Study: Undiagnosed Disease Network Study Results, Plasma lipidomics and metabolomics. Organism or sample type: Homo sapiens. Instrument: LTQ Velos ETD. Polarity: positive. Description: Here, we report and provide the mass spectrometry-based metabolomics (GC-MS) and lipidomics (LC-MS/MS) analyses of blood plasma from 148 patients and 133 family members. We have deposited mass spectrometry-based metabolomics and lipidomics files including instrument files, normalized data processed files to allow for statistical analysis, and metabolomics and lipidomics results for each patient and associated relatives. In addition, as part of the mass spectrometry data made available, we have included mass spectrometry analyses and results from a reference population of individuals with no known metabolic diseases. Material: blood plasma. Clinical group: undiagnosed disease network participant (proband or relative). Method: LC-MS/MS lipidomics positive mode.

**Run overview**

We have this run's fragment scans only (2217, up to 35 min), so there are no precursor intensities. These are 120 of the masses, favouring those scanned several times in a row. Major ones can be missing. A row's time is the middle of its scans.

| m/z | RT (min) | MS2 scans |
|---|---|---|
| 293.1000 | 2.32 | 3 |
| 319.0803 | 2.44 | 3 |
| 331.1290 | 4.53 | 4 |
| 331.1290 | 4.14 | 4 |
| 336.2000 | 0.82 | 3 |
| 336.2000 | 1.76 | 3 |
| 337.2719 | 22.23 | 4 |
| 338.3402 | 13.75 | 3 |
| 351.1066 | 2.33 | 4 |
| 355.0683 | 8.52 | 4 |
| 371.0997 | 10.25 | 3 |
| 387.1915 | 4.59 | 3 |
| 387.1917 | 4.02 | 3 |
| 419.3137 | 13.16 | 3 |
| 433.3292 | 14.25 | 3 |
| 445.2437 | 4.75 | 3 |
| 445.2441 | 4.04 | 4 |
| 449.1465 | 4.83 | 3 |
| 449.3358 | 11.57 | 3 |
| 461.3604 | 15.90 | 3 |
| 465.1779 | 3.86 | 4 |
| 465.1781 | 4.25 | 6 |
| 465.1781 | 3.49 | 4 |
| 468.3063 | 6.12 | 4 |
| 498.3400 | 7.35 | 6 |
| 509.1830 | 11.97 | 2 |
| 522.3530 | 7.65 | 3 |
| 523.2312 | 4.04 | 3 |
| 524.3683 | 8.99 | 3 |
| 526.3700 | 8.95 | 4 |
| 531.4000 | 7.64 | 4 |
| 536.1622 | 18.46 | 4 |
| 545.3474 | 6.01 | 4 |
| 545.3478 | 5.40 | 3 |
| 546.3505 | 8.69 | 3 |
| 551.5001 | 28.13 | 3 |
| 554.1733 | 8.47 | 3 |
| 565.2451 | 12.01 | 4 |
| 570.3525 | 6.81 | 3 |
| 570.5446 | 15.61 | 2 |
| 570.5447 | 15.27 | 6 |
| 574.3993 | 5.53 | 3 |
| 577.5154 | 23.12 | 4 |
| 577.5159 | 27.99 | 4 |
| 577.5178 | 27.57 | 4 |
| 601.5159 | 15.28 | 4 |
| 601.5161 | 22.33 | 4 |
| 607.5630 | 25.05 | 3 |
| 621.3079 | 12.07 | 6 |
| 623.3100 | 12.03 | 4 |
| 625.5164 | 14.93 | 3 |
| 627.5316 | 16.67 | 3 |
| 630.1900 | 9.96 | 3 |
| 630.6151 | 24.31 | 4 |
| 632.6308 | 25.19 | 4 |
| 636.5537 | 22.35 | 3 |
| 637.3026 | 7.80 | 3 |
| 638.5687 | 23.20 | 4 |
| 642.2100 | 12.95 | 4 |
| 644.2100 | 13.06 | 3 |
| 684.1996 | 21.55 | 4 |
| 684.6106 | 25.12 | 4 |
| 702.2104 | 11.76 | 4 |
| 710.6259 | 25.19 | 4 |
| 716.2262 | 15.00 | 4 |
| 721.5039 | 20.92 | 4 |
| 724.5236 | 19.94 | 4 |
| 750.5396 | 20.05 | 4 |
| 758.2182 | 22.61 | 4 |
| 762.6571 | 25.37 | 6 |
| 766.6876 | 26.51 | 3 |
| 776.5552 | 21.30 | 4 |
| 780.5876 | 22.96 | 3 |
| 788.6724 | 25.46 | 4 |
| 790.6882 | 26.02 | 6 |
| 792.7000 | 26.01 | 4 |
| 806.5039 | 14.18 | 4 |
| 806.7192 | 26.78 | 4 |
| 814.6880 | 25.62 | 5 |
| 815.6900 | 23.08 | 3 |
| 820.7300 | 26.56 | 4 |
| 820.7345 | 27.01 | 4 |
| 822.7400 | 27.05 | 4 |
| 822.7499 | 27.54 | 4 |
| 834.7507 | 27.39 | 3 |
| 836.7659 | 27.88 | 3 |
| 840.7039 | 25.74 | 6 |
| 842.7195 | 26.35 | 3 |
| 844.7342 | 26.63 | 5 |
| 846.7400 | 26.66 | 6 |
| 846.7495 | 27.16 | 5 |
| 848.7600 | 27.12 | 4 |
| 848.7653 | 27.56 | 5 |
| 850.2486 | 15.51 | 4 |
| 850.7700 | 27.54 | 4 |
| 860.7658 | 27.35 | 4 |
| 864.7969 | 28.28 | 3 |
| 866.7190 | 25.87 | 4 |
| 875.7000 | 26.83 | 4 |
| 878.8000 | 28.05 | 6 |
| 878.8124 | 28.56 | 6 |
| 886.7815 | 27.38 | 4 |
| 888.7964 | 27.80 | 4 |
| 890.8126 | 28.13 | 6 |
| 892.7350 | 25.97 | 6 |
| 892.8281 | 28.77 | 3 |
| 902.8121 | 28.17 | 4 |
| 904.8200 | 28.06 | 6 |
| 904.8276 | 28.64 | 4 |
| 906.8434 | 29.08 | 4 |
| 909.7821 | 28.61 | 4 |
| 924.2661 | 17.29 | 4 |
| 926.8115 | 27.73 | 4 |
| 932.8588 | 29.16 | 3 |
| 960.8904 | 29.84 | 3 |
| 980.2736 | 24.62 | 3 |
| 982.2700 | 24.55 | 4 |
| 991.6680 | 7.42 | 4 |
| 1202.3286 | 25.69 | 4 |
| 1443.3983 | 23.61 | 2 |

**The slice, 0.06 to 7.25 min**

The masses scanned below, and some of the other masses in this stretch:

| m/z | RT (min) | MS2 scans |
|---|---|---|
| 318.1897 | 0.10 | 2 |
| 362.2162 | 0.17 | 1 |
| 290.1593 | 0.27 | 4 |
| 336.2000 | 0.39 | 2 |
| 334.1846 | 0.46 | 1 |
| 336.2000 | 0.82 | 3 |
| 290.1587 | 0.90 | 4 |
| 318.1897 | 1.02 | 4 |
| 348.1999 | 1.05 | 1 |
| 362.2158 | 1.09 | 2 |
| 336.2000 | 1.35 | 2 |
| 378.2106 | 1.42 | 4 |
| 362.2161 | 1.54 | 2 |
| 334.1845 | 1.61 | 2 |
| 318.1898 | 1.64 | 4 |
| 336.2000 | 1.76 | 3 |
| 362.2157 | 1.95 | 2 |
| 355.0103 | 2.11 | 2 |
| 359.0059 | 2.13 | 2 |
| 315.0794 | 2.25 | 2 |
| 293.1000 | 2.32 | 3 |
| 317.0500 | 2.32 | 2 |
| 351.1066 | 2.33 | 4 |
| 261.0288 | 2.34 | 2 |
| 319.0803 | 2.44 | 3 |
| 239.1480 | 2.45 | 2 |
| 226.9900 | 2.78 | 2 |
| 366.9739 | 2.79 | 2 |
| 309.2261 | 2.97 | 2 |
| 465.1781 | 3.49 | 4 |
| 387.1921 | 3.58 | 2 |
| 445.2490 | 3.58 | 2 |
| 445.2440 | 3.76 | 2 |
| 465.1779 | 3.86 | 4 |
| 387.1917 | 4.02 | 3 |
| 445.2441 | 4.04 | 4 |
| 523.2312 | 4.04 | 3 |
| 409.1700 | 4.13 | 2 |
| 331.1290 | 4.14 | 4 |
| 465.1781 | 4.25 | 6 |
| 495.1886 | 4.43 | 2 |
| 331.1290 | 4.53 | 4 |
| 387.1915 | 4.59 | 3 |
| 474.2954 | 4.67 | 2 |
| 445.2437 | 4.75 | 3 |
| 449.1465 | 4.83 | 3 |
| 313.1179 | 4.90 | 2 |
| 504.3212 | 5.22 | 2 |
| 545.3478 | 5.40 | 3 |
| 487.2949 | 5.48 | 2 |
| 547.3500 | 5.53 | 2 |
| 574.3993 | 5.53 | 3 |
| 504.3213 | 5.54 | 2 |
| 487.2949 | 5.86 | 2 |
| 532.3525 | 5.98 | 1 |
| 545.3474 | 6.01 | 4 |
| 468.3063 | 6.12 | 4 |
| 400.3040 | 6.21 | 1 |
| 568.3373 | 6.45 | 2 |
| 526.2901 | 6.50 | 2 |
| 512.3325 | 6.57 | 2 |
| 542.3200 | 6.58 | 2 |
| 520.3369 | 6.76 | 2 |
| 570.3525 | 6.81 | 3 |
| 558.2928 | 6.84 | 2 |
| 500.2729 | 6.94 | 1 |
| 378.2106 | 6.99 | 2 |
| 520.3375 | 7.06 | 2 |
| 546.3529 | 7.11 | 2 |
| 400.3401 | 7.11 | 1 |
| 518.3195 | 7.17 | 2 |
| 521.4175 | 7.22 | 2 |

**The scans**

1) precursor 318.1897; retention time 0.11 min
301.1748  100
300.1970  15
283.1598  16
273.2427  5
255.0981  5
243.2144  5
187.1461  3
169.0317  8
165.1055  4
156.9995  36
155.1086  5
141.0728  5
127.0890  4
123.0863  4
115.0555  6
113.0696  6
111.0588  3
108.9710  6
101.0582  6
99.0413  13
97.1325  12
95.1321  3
The ion is C15H28NO6+. This scan alone may not settle the call. Much of the strong signal is not assigned to this ion.

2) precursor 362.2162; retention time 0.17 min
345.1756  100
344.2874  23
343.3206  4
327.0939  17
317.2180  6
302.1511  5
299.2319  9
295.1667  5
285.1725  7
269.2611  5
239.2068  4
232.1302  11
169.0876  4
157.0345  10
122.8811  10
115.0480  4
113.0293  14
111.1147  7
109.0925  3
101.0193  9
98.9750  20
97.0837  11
Tentative composition C17H32NO7+. This scan alone may not settle the call.

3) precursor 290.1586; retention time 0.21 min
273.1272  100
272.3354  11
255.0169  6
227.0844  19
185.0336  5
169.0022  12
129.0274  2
The ion is C13H24NO6+. This scan alone may not settle the call. Much of the strong signal is not assigned to this ion.

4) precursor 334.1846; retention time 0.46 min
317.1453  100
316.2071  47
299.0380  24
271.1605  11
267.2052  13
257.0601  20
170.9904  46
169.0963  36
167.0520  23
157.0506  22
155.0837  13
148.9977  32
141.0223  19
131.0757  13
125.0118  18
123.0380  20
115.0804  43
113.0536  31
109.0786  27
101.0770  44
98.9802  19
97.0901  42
Formula: undetermined. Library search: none.

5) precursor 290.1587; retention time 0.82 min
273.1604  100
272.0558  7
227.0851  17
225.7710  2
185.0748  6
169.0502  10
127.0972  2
The ion is C13H24NO6+. This scan alone may not settle the call. Much of the strong signal is not assigned to this ion.

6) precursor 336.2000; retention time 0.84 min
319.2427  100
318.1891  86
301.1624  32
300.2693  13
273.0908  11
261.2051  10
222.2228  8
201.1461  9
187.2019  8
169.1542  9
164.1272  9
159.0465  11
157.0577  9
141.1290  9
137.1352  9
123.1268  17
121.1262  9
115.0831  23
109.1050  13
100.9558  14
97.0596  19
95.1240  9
Tentative composition C15H30NO7+. Much of the strong signal is not assigned to this ion.

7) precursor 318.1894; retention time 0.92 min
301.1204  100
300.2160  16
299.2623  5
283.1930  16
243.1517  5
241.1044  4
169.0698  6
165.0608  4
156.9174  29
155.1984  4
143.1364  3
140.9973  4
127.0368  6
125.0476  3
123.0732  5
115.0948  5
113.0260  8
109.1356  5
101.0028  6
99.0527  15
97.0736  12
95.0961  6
The ion is C15H28NO6+. This scan alone may not settle the call. Much of the strong signal is not assigned to this ion.

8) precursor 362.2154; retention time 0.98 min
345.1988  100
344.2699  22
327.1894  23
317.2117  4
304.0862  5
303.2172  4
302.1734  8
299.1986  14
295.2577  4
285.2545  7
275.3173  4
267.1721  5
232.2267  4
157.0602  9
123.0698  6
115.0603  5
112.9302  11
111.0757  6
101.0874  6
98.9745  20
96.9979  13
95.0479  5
The ion is C17H32NO7+. This scan alone may not settle the call. Much of the strong signal is not assigned to this ion.

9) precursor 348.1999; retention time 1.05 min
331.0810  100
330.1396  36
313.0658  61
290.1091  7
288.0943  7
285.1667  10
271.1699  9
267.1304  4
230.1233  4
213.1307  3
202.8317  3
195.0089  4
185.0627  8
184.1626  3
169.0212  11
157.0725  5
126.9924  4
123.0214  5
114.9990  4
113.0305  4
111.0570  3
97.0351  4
Tentative composition C16H30NO7+. This scan alone may not settle the call. Much of the strong signal is not assigned to this ion.

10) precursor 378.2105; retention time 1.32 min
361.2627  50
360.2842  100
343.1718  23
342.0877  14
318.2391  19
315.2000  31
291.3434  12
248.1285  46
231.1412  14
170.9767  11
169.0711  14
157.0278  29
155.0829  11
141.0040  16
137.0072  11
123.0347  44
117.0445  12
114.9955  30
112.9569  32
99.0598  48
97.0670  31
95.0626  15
Tentative composition C17H32NO8+. This scan alone may not settle the call. Much of the strong signal is not assigned to this ion.

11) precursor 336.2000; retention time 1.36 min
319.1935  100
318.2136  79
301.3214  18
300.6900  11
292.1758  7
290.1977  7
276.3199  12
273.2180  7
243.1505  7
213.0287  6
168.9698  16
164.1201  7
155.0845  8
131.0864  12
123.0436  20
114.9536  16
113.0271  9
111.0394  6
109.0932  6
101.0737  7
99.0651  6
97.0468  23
Tentative composition C15H30NO7+. Another ion of the same compound would help confirm this. Much of the strong signal is not assigned to this ion.

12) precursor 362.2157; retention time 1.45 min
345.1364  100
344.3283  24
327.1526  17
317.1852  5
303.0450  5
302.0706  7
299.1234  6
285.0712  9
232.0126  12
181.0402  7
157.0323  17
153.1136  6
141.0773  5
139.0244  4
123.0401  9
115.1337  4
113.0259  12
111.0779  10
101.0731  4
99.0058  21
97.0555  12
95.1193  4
The ion is C17H32NO7+. This scan alone may not settle the call. Much of the strong signal is not assigned to this ion.

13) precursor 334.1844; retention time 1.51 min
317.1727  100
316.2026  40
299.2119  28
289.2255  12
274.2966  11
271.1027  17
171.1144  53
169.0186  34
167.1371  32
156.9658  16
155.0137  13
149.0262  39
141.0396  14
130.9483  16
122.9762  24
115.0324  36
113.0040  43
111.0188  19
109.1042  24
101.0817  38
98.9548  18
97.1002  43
Small ions: 111.0188 C4H3N2O2+, 101.0817 C3H9N4+. Formula: undetermined. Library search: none.

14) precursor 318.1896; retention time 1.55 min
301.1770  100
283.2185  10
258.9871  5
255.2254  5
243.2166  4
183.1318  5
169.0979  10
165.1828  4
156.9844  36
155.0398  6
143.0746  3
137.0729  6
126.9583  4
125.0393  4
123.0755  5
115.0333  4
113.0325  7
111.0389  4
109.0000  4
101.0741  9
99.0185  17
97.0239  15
The ion is C15H28NO6+. This scan alone may not settle the call. Much of the strong signal is not assigned to this ion.

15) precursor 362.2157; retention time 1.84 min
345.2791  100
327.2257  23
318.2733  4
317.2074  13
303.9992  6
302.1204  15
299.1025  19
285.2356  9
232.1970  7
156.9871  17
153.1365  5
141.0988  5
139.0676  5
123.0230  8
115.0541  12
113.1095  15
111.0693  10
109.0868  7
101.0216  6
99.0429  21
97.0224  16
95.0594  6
The ion is C17H32NO7+. This scan alone may not settle the call. Much of the strong signal is not assigned to this ion.

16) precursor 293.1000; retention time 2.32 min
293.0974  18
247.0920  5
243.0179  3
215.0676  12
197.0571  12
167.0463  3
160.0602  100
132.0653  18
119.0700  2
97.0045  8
Small ions: 160.0602 C6H10NO4+, 132.0653 C5H10NO3+. Formula: undetermined. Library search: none.

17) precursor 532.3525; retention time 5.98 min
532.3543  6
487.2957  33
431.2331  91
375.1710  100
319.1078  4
Neutral losses: C2H7N to 487.2957. Tentative formulas, best first: C31H51NO4P+ 0.79. The first would be C31H50NO4P as [M+H]+. Assuming C31H51NO4P+: fragment formulas: 487.2957 C29H44O4P+, 431.2331 C25H36O4P+, 375.1710 C21H28O4P+, 319.1078 C17H20O4P+. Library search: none.

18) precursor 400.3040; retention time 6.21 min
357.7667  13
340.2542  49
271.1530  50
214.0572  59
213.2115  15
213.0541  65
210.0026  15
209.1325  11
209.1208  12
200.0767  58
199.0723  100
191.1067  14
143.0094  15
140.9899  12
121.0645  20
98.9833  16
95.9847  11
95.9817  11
Tentative composition C22H42NO5+. This scan alone may not settle the call.

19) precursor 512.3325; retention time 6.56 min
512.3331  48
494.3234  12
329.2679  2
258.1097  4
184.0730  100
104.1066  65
Tentatively the lipid LPC 16:0;O (C24H50NO8P, [M+H]+). Estimated probability 0.97.
Peaks: 512.3331 = C24H51NO8P+ precursor | 494.3234 = C24H49NO7P+ (loss of H2O) | 258.1097 = C8H21NO6P+ | 184.0730 = C5H15NO4P+ | 104.1066 = C5H14NO+

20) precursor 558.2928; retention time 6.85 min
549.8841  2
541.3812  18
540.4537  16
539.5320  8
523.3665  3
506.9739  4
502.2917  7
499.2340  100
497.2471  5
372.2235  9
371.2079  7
The ion is C26H50KNO7P+. Another ion of the same compound would help confirm this. Much of the strong signal is not assigned to this ion.

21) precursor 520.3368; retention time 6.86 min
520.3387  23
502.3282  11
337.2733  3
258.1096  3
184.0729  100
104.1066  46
Level 3: LPC 18:2 | C26H50NO7P | [M+H]+. Double-bond position and branching are not determined.
Peaks: 520.3387 = C26H51NO7P+ precursor | 502.3282 = C26H49NO6P+ (loss of H2O) | 184.0729 = C5H15NO4P+ | 104.1066 = C5H14NO+

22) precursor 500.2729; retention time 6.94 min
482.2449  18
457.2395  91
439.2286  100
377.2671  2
The ion is C23H44NNaO7P+. This scan alone may not settle the call. Much of the strong signal is not assigned to this ion.

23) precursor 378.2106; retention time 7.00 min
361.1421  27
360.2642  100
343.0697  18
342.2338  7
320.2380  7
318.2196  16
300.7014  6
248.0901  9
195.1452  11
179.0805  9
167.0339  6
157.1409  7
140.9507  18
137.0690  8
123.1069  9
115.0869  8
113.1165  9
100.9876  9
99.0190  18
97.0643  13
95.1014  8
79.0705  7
Tentative composition C17H32NO8+. This scan alone may not settle the call. Much of the strong signal is not assigned to this ion.

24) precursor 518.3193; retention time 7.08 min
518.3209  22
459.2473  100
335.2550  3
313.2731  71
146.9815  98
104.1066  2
Tentatively the lipid LPC 16:0 (C24H50NO7P, [M+Na]+). Estimated probability 0.64.
Peaks: 518.3209 = C24H50NNaO7P+ precursor | 459.2473 = C21H41NaO7P+ (loss of C3H9N) | 313.2731 = C19H37O3+ | 146.9815 = C2H5NaO4P+

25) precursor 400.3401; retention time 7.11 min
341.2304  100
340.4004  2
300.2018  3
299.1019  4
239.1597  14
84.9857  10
Tentative composition C23H46NO4+. Much of the strong signal is not assigned to this ion.

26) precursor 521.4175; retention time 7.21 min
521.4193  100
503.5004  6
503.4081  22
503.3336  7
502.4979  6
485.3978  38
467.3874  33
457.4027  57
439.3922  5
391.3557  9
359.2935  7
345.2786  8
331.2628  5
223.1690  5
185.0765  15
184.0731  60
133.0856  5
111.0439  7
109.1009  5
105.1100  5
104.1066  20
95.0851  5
Neutral losses: H2O to 503.4081, 2 H2O to 485.3978, 3 H2O to 467.3874, CH2O2 + H2O to 457.4027. Small ions: 133.0856 C6H13O3+, 111.0439 C6H7O2+, 109.1009 C8H13+, 104.1066 C5H14NO+, 95.0851 C7H11+. Often a marker: 104.1066 (choline); isomers are possible. Formula: undetermined. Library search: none.

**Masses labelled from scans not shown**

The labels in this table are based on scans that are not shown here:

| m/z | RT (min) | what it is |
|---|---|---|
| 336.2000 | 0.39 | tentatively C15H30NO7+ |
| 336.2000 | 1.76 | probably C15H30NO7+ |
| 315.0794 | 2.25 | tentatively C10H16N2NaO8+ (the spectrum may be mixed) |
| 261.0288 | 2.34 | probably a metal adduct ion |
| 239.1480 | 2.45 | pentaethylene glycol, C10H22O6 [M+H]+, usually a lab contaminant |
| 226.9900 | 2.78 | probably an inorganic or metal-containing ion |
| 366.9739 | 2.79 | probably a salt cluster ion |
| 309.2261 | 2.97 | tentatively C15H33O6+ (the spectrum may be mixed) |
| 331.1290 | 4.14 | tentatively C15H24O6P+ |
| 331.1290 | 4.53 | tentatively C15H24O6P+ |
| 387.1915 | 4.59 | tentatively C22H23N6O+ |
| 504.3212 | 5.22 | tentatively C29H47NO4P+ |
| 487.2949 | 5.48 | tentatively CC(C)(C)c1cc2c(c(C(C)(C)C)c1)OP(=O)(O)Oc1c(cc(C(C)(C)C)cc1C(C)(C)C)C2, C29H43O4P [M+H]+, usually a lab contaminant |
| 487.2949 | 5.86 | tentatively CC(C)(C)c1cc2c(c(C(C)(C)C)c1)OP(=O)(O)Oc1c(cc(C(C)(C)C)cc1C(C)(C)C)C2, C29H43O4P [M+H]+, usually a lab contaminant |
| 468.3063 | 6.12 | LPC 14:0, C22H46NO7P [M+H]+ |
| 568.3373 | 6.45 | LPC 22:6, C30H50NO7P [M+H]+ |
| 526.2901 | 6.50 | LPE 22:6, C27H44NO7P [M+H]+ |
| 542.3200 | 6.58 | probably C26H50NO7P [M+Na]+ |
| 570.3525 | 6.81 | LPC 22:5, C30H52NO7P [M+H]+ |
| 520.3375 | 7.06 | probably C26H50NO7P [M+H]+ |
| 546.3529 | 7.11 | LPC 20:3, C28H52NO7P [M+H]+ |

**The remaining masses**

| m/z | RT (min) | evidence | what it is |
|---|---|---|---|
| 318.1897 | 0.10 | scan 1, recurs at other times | probably C15H28NO6+ (the spectrum may be mixed) (perhaps background, or a peak's tail) |
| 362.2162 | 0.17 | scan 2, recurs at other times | tentatively C17H32NO7+ (perhaps background, or a peak's tail) |
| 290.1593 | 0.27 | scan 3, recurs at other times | probably C13H24NO6+ (the spectrum may be mixed) (perhaps background, or a peak's tail) |
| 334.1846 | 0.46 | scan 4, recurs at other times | unlabelled (perhaps background, or a peak's tail) |
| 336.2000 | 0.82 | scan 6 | tentatively C15H30NO7+ (the spectrum may be mixed) |
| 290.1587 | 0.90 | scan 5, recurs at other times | probably C13H24NO6+ (the spectrum may be mixed) (perhaps background, or a peak's tail) |
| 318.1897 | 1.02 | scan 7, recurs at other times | probably C15H28NO6+ (the spectrum may be mixed) (perhaps background, or a peak's tail) |
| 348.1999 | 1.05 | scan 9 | tentatively C16H30NO7+ (the spectrum may be mixed) |
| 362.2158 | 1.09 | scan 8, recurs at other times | probably C17H32NO7+ (the spectrum may be mixed) (perhaps background, or a peak's tail) |
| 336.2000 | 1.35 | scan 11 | tentatively C15H30NO7+ (the spectrum may be mixed) |
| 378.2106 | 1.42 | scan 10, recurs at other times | tentatively C17H32NO8+ (the spectrum may be mixed) (perhaps background, or a peak's tail) |
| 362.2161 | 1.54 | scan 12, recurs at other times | probably C17H32NO7+ (the spectrum may be mixed) (perhaps background, or a peak's tail) |
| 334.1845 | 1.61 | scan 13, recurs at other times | unlabelled (perhaps background, or a peak's tail) |
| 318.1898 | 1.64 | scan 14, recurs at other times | probably C15H28NO6+ (the spectrum may be mixed) (perhaps background, or a peak's tail) |
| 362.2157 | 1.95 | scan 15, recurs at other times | probably C17H32NO7+ (the spectrum may be mixed) (perhaps background, or a peak's tail) |
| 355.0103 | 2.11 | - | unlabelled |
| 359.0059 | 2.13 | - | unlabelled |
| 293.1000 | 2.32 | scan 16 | unlabelled |
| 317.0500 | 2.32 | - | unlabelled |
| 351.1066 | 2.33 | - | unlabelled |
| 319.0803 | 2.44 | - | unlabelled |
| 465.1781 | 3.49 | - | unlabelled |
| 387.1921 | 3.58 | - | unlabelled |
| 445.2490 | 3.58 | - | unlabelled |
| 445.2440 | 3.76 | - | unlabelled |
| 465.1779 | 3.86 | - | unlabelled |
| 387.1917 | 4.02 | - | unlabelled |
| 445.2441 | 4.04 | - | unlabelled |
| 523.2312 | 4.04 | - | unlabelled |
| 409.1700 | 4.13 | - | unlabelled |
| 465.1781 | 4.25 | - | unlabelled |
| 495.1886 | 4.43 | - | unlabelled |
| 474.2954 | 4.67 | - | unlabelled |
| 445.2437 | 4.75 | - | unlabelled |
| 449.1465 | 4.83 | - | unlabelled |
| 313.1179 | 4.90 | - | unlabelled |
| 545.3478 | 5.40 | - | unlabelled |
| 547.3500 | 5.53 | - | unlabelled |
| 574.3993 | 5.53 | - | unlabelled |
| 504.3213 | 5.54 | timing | probably [M+NH4]+ of the molecule that gives 487.2949 (C29H43O4P), usually a lab contaminant |
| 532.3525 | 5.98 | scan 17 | unlabelled |
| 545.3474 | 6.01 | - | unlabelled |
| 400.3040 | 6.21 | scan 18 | tentatively C22H42NO5+ |
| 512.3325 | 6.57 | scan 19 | tentatively LPC 16:0;O, C24H50NO8P [M+H]+ |
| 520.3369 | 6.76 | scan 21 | LPC 18:2, C26H50NO7P [M+H]+ |
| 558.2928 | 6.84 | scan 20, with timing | probably [M+K]+ of the molecule that gives 520.3369 (LPC 18:2) |
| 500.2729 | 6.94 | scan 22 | probably C23H44NNaO7P+ (the spectrum may be mixed) |
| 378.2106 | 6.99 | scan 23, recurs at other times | tentatively C17H32NO8+ (the spectrum may be mixed) (perhaps background, or a peak's tail) |
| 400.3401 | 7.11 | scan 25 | tentatively C23H46NO4+ (the spectrum may be mixed) |
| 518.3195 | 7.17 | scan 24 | tentatively LPC 16:0, C24H50NO7P [M+Na]+ |
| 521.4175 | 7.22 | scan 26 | unlabelled |

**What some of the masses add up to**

- At 5.48 min, 2 masses probably come from one molecule, tentatively CC(C)(C)c1cc2c(c(C(C)(C)C)c1)OP(=O)(O)Oc1c(cc(C(C)(C)C)cc1C(C)(C)C)C2 (C29H43O4P), usually a lab contaminant: 487.2949 [M+H]+ and 504.3213 [M+NH4]+.
- At 6.76 min, 2 masses probably come from one molecule, LPC 18:2 (C26H50NO7P): 520.3369 [M+H]+ and 558.2928 [M+K]+.